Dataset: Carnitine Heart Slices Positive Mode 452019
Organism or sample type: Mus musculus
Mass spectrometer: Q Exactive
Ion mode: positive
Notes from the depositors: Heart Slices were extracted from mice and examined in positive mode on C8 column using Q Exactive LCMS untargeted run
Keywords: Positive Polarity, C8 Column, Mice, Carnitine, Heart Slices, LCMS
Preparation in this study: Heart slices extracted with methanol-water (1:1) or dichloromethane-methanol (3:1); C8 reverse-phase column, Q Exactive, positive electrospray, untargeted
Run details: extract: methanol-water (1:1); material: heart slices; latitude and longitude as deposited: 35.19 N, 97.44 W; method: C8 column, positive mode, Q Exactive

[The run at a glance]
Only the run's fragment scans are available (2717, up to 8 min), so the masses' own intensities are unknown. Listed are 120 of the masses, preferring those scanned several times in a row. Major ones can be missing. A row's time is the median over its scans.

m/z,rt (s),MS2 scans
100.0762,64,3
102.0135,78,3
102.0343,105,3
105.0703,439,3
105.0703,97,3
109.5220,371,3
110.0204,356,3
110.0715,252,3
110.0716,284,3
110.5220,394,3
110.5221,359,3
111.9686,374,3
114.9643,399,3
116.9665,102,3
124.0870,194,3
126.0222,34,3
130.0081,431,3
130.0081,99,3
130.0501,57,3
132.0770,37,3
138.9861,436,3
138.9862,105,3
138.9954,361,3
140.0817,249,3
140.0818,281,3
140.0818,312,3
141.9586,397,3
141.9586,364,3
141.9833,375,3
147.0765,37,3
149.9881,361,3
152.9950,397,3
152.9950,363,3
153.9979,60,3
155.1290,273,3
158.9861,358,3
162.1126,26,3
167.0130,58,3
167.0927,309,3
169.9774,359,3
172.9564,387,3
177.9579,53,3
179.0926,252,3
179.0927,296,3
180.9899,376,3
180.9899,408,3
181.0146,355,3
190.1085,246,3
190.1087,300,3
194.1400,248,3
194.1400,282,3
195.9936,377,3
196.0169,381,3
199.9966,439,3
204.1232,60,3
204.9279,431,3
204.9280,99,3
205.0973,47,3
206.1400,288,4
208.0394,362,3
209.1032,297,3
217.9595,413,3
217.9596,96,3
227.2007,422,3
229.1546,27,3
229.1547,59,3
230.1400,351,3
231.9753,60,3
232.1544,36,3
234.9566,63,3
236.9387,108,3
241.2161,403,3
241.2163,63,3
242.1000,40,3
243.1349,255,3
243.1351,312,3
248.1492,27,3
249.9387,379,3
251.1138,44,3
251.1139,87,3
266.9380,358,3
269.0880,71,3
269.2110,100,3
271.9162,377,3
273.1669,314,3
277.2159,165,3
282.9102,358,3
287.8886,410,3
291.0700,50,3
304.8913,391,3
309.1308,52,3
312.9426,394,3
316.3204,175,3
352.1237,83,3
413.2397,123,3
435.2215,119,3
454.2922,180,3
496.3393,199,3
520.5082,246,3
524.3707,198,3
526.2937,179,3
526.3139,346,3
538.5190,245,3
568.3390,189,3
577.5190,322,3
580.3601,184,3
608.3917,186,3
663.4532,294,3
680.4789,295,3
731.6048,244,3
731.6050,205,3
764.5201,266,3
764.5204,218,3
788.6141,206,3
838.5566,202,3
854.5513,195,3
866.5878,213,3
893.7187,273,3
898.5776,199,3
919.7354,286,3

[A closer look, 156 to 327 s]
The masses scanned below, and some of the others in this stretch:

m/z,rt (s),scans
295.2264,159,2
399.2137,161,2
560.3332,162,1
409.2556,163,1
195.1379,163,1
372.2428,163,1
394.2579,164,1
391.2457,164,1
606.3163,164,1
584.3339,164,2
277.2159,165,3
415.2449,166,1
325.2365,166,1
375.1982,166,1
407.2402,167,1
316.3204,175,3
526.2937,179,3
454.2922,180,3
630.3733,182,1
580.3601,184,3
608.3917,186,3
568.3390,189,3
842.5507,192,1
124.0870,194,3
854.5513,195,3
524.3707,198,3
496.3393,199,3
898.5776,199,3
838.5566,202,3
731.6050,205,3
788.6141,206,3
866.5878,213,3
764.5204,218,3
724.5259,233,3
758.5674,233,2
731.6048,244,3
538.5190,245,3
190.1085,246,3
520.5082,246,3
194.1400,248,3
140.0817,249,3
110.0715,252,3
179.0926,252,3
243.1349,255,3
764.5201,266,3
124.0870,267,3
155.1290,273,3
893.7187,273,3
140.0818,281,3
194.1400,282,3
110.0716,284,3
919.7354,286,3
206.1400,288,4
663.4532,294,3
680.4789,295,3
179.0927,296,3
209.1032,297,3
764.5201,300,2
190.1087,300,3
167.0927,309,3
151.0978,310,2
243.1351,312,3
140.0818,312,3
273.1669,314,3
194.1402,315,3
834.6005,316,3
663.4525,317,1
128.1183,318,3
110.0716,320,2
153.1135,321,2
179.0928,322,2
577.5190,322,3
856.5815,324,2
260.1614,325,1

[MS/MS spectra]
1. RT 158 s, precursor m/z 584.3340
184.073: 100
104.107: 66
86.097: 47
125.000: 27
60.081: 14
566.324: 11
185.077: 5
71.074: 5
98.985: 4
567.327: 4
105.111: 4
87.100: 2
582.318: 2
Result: A weak lead: LPC 22:6;O, C30H50NO8P, [M+H]+.
Fragment ions:
- 60.081 C3H10N+
- 86.097 C5H12N+
- 98.985 H4O4P+
- 104.107 C5H14NO+
- 125.000 C2H6O4P+
- 184.073 C5H15NO4P+
- 566.324 C30H49NO7P+ (loss of H2O)

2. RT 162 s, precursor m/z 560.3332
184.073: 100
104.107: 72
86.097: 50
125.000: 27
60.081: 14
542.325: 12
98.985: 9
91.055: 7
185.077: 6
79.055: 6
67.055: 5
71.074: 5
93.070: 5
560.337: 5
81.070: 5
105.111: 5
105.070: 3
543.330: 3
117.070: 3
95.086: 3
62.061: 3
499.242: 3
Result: Ion C28H51NO8P+, likely [M+H]+ of C28H50NO8P; structure open. Class: Glycerophospholipids.
Fragment ions:
- 60.081 C3H10N+
- 67.055 C5H7+
- 79.055 C6H7+
- 81.070 C6H9+
- 86.097 C5H12N+
- 91.055 C7H7+
- 93.070 C7H9+
- 98.985 H4O4P+
- 104.107 C5H14NO+
- 125.000 C2H6O4P+
- 184.073 C5H15NO4P+
- 542.325 C28H49NO7P+ (loss of H2O)
- 560.337 C28H51NO8P+ (precursor)

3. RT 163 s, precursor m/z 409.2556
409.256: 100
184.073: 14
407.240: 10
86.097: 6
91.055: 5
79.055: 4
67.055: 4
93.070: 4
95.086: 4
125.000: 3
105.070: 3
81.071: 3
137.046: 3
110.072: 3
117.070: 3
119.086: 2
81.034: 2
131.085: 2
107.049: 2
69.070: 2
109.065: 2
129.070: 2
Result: Fragments with one fitting formula: 131.085 C10H11+, 129.070 C10H9+, 119.086 C9H11+, 117.070 C9H9+, 110.072 C5H8N3+, 107.049 C7H7O+, 105.070 C8H9+, 95.086 C7H11+, 93.070 C7H9+, 91.055 C7H7+, 86.097 C5H12N+, 81.071 C6H9+, 81.034 C5H5O+, 79.055 C6H7+, 69.070 C5H9+, 67.055 C5H7+.

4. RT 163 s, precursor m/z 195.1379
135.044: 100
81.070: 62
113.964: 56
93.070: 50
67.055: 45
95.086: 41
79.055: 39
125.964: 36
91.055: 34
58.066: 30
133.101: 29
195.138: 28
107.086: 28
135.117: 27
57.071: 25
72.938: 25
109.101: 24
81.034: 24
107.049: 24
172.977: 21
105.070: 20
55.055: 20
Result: Composition C12H19O2+; not identified further.
Fragment ions:
- 55.055 C4H7+
- 57.071 C4H9+
- 67.055 C5H7+
- 79.055 C6H7+
- 81.034 C5H5O+
- 81.070 C6H9+
- 91.055 C7H7+
- 93.070 C7H9+
- 95.086 C7H11+
- 105.070 C8H9+ (loss of C4H10O2)
- 107.049 C7H7O+ (loss of C5H12O)
- 107.086 C8H11+ (loss of C4H8O2)
- 109.101 C8H13+ (loss of C4H6O2)
- 133.101 C10H13+ (loss of C2H6O2)
- 135.117 C10H15+ (loss of C2H4O2)
- 195.138 C12H19O2+ (precursor)

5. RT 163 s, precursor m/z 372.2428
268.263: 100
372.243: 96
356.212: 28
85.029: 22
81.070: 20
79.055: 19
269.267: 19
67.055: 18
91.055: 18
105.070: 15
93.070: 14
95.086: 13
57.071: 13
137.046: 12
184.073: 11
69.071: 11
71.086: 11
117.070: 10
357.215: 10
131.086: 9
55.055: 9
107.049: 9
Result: Fragments with one fitting formula: 131.086 C10H11+, 117.070 C9H9+, 107.049 C7H7O+, 105.070 C8H9+, 95.086 C7H11+, 93.070 C7H9+, 91.055 C7H7+, 85.029 C4H5O2+, 81.070 C6H9+, 79.055 C6H7+, 71.086 C5H11+, 69.071 C5H9+, 67.055 C5H7+, 57.071 C4H9+, 55.055 C4H7+.

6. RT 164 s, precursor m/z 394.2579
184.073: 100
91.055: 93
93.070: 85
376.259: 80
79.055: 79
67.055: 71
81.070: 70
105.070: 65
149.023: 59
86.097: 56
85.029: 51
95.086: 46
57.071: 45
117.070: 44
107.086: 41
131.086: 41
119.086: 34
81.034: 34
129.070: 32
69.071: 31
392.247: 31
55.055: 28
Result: Candidate ion formulas, none certain: C22H36NO5+, score 0.84. If C22H36NO5+: fragments: 149.023 C8H5O3+, 131.086 C10H11+, 129.070 C10H9+, 119.086 C9H11+, 117.070 C9H9+, 107.086 C8H11+, 105.070 C8H9+, 95.086 C7H11+, 93.070 C7H9+, 91.055 C7H7+, 85.029 C4H5O2+, 81.070 C6H9+, 81.034 C5H5O+, 79.055 C6H7+, 69.071 C5H9+, 67.055 C5H7+, 57.071 C4H9+, 55.055 C4H7+.

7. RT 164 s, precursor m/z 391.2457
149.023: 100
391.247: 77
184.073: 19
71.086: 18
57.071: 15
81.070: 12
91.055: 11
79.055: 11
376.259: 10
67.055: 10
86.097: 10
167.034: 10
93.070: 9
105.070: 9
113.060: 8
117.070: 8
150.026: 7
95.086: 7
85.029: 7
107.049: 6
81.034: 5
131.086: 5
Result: Tentative composition C21H36NaO5+. Another ion of the same compound would help confirm this.
Fragment ions:
- 57.071 C4H9+
- 67.055 C5H7+
- 71.086 C5H11+
- 79.055 C6H7+
- 81.034 C5H5O+
- 81.070 C6H9+
- 85.029 C4H5O2+
- 91.055 C7H7+
- 93.070 C7H9+
- 95.086 C7H11+
- 105.070 C8H9+
- 107.049 C7H7O+
- 113.060 C6H9O2+
- 117.070 C9H9+
- 131.086 C10H11+
- 149.023 C8H5O3+
- 167.034 C8H7O4+
- 391.247 C21H36NaO5+ (precursor)

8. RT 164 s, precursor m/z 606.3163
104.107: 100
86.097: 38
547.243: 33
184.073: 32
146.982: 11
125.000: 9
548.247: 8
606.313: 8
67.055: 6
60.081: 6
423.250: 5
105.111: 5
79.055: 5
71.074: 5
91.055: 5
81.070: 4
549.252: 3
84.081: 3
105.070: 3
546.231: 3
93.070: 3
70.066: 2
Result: Comes out with scan 1, and the two masses fit one molecule, C30H50NO8P, as [M+H]+ there and [M+Na]+ here. A weak lead: PC 22:5, C30H50NO8P, [M+Na]+.
Fragment ions:
- 60.081 C3H10N+
- 67.055 C5H7+
- 79.055 C6H7+
- 81.070 C6H9+
- 86.097 C5H12N+
- 91.055 C7H7+
- 104.107 C5H14NO+
- 146.982 C2H5NaO4P+
- 547.243 C27H41NaO8P+ (loss of C3H9N)
- 606.313 C30H50NNaO8P+ (precursor)

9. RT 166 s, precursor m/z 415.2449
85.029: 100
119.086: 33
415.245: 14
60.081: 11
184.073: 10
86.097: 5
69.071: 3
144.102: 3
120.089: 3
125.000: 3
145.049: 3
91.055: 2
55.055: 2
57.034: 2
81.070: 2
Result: Tentative composition C23H36NaO5+. Another ion of the same compound would help confirm this.
Fragment ions:
- 85.029 C4H5O2+
- 119.086 C9H11+
- 415.245 C23H36NaO5+ (precursor)

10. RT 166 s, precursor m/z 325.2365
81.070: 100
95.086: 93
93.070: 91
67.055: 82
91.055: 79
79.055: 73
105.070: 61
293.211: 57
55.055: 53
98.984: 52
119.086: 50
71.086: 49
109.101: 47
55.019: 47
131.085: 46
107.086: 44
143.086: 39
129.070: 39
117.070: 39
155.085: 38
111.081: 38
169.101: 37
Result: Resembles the [M+H]+ spectrum of Oxandrolone (CC12COC(=O)CC1CCC1C2CCC2(C)C1CCC2(C)O, m/z 307.2268); the precursor differs by +H2O. Ion formula C19H33O4+. The formula is firmer than the structure.
Fragment ions:
- 55.019 C3H3O+
- 55.055 C4H7+
- 67.055 C5H7+
- 79.055 C6H7+
- 81.070 C6H9+
- 91.055 C7H7+
- 93.070 C7H9+
- 95.086 C7H11+
- 105.070 C8H9+
- 107.086 C8H11+
- 109.101 C8H13+
- 111.081 C7H11O+
- 117.070 C9H9+
- 119.086 C9H11+
- 129.070 C10H9+
- 131.085 C10H11+
- 143.086 C11H11+
- 155.085 C12H11+
- 169.101 C13H13+

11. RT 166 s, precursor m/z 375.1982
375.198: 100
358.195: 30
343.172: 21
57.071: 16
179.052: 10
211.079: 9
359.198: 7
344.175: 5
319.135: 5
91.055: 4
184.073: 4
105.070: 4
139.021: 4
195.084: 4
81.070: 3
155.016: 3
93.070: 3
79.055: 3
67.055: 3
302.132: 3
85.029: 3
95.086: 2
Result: Reads as iron adduct ion (FeC18H38NOCl+).

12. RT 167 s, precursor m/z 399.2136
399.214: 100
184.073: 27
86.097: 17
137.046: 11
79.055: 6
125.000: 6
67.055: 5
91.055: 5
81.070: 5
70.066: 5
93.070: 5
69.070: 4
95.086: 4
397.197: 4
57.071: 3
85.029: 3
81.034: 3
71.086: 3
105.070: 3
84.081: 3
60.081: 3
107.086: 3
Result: Fragments with one fitting formula: 107.086 C8H11+, 105.070 C8H9+, 95.086 C7H11+, 93.070 C7H9+, 91.055 C7H7+, 86.097 C5H12N+, 85.029 C4H5O2+, 84.081 C5H10N+, 81.070 C6H9+, 81.034 C5H5O+, 79.055 C6H7+, 71.086 C5H11+, 70.066 C4H8N+, 69.070 C5H9+, 67.055 C5H7+, 60.081 C3H10N+, 57.071 C4H9+.

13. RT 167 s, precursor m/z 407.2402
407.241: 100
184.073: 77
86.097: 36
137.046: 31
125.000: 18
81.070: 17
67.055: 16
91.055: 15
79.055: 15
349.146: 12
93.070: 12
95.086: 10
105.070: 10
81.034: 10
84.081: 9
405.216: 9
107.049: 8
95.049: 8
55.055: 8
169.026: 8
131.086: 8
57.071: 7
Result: Fragments with one fitting formula: 131.086 C10H11+, 107.049 C7H7O+, 105.070 C8H9+, 95.086 C7H11+, 95.049 C6H7O+, 93.070 C7H9+, 91.055 C7H7+, 86.097 C5H12N+, 84.081 C5H10N+, 81.070 C6H9+, 81.034 C5H5O+, 79.055 C6H7+, 67.055 C5H7+, 57.071 C4H9+, 55.055 C4H7+.

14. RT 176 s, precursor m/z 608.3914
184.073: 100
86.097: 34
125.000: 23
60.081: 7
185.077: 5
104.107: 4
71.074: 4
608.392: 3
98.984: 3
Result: A weak lead: PC 22:1;O, C30H58NO9P, [M+H]+.
Fragment ions:
- 60.081 C3H10N+
- 86.097 C5H12N+
- 104.107 C5H14NO+
- 125.000 C2H6O4P+
- 184.073 C5H15NO4P+
- 608.392 C30H59NO9P+ (precursor)

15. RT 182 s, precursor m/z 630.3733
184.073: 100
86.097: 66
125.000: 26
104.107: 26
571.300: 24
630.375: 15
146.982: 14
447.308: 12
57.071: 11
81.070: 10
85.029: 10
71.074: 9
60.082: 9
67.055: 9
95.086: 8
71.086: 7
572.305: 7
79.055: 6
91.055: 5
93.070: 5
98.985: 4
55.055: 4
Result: Elutes with scan 14, and together they fit one molecule, C30H58NO9P, as [M+H]+ there and [M+Na]+ here. The ion is then C30H58NNaO9P+.
Fragment ions:
- 55.055 C4H7+
- 57.071 C4H9+
- 60.082 C3H10N+
- 67.055 C5H7+
- 71.086 C5H11+
- 79.055 C6H7+
- 81.070 C6H9+
- 85.029 C4H5O2+
- 86.097 C5H12N+
- 91.055 C7H7+
- 93.070 C7H9+
- 95.086 C7H11+
- 104.107 C5H14NO+
- 146.982 C2H5NaO4P+
- 447.308 C25H44NaO5+
- 571.300 C27H49NaO9P+ (loss of C3H9N)
- 630.375 C30H58NNaO9P+ (precursor)

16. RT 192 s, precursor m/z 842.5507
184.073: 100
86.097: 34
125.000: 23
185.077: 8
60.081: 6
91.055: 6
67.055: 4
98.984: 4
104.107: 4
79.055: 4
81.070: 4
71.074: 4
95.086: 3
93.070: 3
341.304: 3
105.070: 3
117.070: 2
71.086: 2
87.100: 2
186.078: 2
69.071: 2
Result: Composition C43H82NNaO11P+; not identified further. Another ion of the same compound would help confirm this.
Fragment ions:
- 60.081 C3H10N+
- 67.055 C5H7+
- 86.097 C5H12N+
- 91.055 C7H7+

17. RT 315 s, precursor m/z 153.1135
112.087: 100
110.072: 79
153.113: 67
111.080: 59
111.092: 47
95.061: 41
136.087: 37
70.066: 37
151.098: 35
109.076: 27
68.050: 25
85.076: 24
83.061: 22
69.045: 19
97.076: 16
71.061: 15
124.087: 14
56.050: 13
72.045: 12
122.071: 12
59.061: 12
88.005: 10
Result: Composition C7H13N4+; not identified further.
Fragment ions:
- 56.050 C3H6N+ (loss of C4H7N3)
- 59.061 C2H7N2+ (loss of C5H6N2)
- 68.050 C4H6N+ (loss of C3H7N3)
- 69.045 C3H5N2+ (loss of C4H8N2)
- 70.066 C4H8N+ (loss of C3H5N3)
- 71.061 C3H7N2+ (loss of C4H6N2)
- 83.061 C4H7N2+ (loss of C3H6N2)
- 85.076 C4H9N2+ (loss of C3H4N2)
- 95.061 C5H7N2+ (loss of C2H6N2)
- 97.076 C5H9N2+ (loss of C2H4N2)
- 109.076 C6H9N2+ (loss of CH4N2)
- 110.072 C5H8N3+ (loss of C2H5N)
- 111.092 C6H11N2+ (loss of CH2N2)
- 112.087 C5H10N3+ (loss of C2H3N)
- 122.071 C6H8N3+ (loss of CH5N)
- 124.087 C6H10N3+ (loss of CH3N)
- 136.087 C7H10N3+ (loss of NH3)
- 153.113 C7H13N4+ (precursor)

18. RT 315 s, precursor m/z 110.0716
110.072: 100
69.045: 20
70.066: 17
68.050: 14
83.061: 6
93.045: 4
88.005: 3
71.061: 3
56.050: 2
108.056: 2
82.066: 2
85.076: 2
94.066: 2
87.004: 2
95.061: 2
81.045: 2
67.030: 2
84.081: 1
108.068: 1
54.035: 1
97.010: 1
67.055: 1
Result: Composition C5H8N3+; not identified further.
Fragment ions:
- 54.035 C3H4N+ (loss of C2H4N2)
- 56.050 C3H6N+ (loss of C2H2N2)
- 67.030 C3H3N2+ (loss of C2H5N)
- 68.050 C4H6N+ (loss of CH2N2)
- 69.045 C3H5N2+ (loss of C2H3N)
- 70.066 C4H8N+ (loss of CN2)
- 71.061 C3H7N2+ (loss of C2HN)
- 81.045 C4H5N2+ (loss of CH3N)
- 83.061 C4H7N2+ (loss of HCN)
- 93.045 C5H5N2+ (loss of NH3)

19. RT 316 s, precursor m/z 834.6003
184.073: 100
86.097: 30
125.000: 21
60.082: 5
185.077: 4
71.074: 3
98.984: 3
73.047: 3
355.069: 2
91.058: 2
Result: PC 40:6, C48H84NO8P, [M+H]+; phosphatidylcholine by its class-specific fragments.
Fragment ions:
- 60.082 C3H10N+
- 86.097 C5H12N+
- 125.000 C2H6O4P+
- 184.073 C5H15NO4P+

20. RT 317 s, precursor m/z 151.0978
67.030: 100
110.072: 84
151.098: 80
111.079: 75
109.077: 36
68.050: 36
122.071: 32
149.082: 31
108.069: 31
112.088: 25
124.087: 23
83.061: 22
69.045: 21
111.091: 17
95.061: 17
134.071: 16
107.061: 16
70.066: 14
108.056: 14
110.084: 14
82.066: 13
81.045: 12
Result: Composition C7H11N4+; not identified further.
Fragment ions:
- 67.030 C3H3N2+ (loss of C4H8N2)
- 68.050 C4H6N+ (loss of C3H5N3)
- 69.045 C3H5N2+ (loss of C4H6N2)
- 70.066 C4H8N+ (loss of C3H3N3)
- 81.045 C4H5N2+ (loss of C3H6N2)
- 82.066 C5H8N+ (loss of C2H3N3)
- 83.061 C4H7N2+ (loss of C3H4N2)
- 95.061 C5H7N2+ (loss of C2H4N2)
- 107.061 C6H7N2+ (loss of CH4N2)
- 108.056 C5H6N3+ (loss of C2H5N)
- 108.069 C6H8N2+•
- 109.077 C6H9N2+ (loss of CH2N2)
- 110.072 C5H8N3+ (loss of C2H3N)
- 111.091 C6H11N2+ (loss of CN2)
- 112.088 C5H10N3+ (loss of C2HN)
- 122.071 C6H8N3+ (loss of CH3N)
- 124.087 C6H10N3+ (loss of HCN)
- 134.071 C7H8N3+ (loss of NH3)
- 151.098 C7H11N4+ (precursor)

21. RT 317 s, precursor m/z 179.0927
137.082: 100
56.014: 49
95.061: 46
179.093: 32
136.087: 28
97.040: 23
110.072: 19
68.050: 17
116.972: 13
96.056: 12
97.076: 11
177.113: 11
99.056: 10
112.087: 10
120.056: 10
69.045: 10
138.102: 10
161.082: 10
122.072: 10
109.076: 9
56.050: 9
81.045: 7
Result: Composition C8H11N4O+; not identified further.
Fragment ions:
- 56.014 C2H2NO+
- 56.050 C3H6N+
- 68.050 C4H6N+
- 69.045 C3H5N2+
- 81.045 C4H5N2+ (loss of C4H6N2O)
- 95.061 C5H7N2+ (loss of C3H4N2O)
- 96.056 C4H6N3+ (loss of C4H5NO)
- 97.040 C4H5N2O+ (loss of C4H6N2)
- 97.076 C5H9N2+ (loss of C3H2N2O)
- 99.056 C4H7N2O+ (loss of C4H4N2)
- 109.076 C6H9N2+ (loss of C2H2N2O)
- 110.072 C5H8N3+ (loss of C3H3NO)
- 112.087 C5H10N3+ (loss of C3HNO)
- 120.056 C6H6N3+ (loss of C2H5NO)
- 122.072 C6H8N3+ (loss of C2H3NO)
- 136.087 C7H10N3+ (loss of HNCO)
- 137.082 C6H9N4+ (loss of C2H2O)
- 161.082 C8H9N4+ (loss of H2O)
- 179.093 C8H11N4O+ (precursor)

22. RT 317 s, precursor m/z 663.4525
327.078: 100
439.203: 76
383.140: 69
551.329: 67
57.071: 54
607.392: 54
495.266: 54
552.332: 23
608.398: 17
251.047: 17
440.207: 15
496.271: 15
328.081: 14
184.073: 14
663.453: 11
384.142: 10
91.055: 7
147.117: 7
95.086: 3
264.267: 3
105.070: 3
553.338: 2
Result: Tentative: Tris(2,4-di-tert-butylphenyl)phosphate (C42H63O4P, [M+H]+), CC(C)(C)c1ccc(OP(=O)(Oc2ccc(C(C)(C)C)cc2C(C)(C)C)Oc2ccc(C(C)(C)C)cc2C(C)(C)C)c(C(C)(C)C)c1, or a close isomer.
Fragment ions:
- 327.078 C18H16O4P+
- 383.140 C22H24O4P+
- 439.203 C26H32O4P+
- 495.266 C30H40O4P+
- 551.329 C34H48O4P+
- 607.392 C38H56O4P+ (loss of C4H8)
- 608.398 C38H57O4P+•
- 663.453 C42H64O4P+ (precursor)

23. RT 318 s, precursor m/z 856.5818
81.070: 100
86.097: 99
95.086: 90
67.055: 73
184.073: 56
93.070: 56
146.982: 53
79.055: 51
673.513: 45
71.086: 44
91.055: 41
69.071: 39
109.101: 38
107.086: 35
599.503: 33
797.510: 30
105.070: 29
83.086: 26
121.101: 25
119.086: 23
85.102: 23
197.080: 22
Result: Lipid PC 40:6 (C48H84NO8P, [M+Na]+); chains and positions are not fixed. Another ion of the same compound would help confirm this.
Fragment ions:
- 67.055 C5H7+
- 69.071 C5H9+
- 71.086 C5H11+
- 79.055 C6H7+
- 81.070 C6H9+
- 83.086 C6H11+
- 85.102 C6H13+
- 86.097 C5H12N+
- 91.055 C7H7+
- 93.070 C7H9+
- 95.086 C7H11+
- 105.070 C8H9+
- 107.086 C8H11+
- 109.101 C8H13+
- 119.086 C9H11+
- 121.101 C9H13+
- 146.982 C2H5NaO4P+
- 197.080 C10H13O4+
- 797.510 C45H75NaO8P+ (loss of C3H9N)

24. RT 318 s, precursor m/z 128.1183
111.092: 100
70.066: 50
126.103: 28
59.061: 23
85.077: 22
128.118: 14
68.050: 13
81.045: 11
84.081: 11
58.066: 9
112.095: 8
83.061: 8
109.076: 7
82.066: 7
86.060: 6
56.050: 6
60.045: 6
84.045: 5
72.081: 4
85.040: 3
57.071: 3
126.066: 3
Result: Composition C6H14N3+; not identified further.
Fragment ions:
- 56.050 C3H6N+ (loss of C3H8N2)
- 58.066 C3H8N+ (loss of C3H6N2)
- 59.061 C2H7N2+ (loss of C4H7N)
- 68.050 C4H6N+ (loss of C2H8N2)
- 70.066 C4H8N+ (loss of C2H6N2)
- 72.081 C4H10N+ (loss of C2H4N2)
- 82.066 C5H8N+ (loss of CH6N2)
- 83.061 C4H7N2+ (loss of C2H7N)
- 84.081 C5H10N+ (loss of CH4N2)
- 85.077 C4H9N2+ (loss of C2H5N)
- 111.092 C6H11N2+ (loss of NH3)
- 128.118 C6H14N3+ (precursor)

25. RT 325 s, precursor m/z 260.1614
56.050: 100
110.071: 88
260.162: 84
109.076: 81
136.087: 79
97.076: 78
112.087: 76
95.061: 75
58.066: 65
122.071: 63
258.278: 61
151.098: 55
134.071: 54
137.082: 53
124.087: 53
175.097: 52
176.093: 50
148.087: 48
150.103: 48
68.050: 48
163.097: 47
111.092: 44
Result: Composition C12H18N7+; not identified further. Another ion of the same compound would help confirm this.
Fragment ions:
- 56.050 C3H6N+
- 58.066 C3H8N+
- 68.050 C4H6N+
- 95.061 C5H7N2+
- 97.076 C5H9N2+
- 109.076 C6H9N2+
- 110.071 C5H8N3+
- 111.092 C6H11N2+
- 112.087 C5H10N3+
- 122.071 C6H8N3+
- 124.087 C6H10N3+
- 134.071 C7H8N3+
- 136.087 C7H10N3+
- 137.082 C6H9N4+
- 148.087 C8H10N3+
- 150.103 C8H12N3+
- 151.098 C7H11N4+
- 163.097 C8H11N4+ (loss of C4H7N3)
- 175.097 C9H11N4+ (loss of C3H7N3)
- 176.093 C8H10N5+ (loss of C4H8N2)
- 260.162 C12H18N7+ (precursor)

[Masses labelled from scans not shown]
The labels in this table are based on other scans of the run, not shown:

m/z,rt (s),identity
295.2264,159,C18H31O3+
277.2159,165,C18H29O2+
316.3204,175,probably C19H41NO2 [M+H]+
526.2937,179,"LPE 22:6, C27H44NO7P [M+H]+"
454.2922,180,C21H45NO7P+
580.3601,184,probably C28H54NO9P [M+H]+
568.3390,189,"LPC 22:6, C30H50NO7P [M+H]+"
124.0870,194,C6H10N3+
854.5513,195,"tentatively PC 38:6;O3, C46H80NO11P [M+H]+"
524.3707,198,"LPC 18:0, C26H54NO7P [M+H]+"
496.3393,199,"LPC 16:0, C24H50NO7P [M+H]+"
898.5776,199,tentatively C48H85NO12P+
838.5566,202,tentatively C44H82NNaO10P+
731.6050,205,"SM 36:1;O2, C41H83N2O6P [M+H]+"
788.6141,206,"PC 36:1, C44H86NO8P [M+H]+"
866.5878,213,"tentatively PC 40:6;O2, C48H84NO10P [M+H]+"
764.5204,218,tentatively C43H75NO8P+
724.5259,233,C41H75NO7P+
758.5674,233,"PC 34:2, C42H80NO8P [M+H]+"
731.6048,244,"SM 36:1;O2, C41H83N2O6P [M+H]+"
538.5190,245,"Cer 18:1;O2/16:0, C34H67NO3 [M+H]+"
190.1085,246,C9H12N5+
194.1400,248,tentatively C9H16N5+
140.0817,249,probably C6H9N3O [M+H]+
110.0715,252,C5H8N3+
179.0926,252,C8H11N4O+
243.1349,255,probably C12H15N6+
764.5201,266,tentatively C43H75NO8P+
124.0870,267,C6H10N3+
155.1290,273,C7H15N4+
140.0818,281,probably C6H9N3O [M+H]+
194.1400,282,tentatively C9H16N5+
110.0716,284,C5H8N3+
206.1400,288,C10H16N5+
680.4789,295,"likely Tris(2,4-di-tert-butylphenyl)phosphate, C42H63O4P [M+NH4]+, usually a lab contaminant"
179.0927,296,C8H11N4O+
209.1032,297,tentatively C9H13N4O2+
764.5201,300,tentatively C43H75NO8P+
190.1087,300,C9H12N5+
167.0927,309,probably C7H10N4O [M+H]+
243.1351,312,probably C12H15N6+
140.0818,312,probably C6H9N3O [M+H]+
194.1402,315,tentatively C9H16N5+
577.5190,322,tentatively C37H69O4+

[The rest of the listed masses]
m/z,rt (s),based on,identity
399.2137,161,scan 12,unknown
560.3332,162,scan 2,probably C28H50NO8P [M+H]+
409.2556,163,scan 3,unknown
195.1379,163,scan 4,C12H19O2+
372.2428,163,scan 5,unknown
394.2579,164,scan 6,unknown
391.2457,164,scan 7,tentatively C21H36NaO5+
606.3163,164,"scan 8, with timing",probably [M+Na]+ of the molecule that gives 584.3339 (tentatively LPC 22:6;O)
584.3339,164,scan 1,"tentatively LPC 22:6;O, C30H50NO8P [M+H]+"
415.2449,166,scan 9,tentatively C23H36NaO5+
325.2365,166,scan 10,C19H33O4+
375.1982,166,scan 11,probably an iron adduct ion
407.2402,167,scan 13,unknown
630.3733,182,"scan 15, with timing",probably [M+Na]+ of the molecule that gives 608.3917 (tentatively PC 22:1;O)
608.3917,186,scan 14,"tentatively PC 22:1;O, C30H58NO9P [M+H]+"
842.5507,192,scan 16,probably C43H82NNaO11P+
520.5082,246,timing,probably [M+H-H2O]+ of the molecule that gives 538.5190 (Cer 18:1;O2/16:0)
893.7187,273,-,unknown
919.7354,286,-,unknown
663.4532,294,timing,"probably [M+H]+ of the molecule that gives 680.4789 (likely Tris(2,4-di-tert-butylphenyl)phosphate), usually a lab contaminant"
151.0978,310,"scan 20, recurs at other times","C7H11N4+ (perhaps background, or a peak's tail)"
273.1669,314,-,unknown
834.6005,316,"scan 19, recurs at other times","PC 40:6, C48H84NO8P [M+H]+ (perhaps background, or a peak's tail)"
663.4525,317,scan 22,"tentatively Tris(2,4-di-tert-butylphenyl)phosphate or an isomer, C42H63O4P [M+H]+, usually a lab contaminant"
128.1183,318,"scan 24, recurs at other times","C6H14N3+ (perhaps background, or a peak's tail)"
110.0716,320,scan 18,C5H8N3+
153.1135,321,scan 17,C7H13N4+
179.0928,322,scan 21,C8H11N4O+
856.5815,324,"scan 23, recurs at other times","likely PC 40:6, C48H84NO8P [M+Na]+ (perhaps background, or a peak's tail)"
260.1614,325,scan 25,probably C12H18N7+

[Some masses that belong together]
- At 164 s, 2 masses probably come from one molecule, tentatively LPC 22:6;O (C30H50NO8P): 584.3339 [M+H]+ and 606.3163 [M+Na]+.
- At 186 s, 2 masses probably come from one molecule, tentatively PC 22:1;O (C30H58NO9P): 608.3917 [M+H]+ and 630.3733 [M+Na]+.
- At 245 s, 2 masses probably come from one molecule, Cer 18:1;O2/16:0 (C34H67NO3): 538.5190 [M+H]+ and 520.5082 [M+H-H2O]+.
- At 295 s, 2 masses probably come from one molecule, likely Tris(2,4-di-tert-butylphenyl)phosphate (C42H63O4P), usually a lab contaminant: 680.4789 [M+NH4]+ and 663.4532 [M+H]+.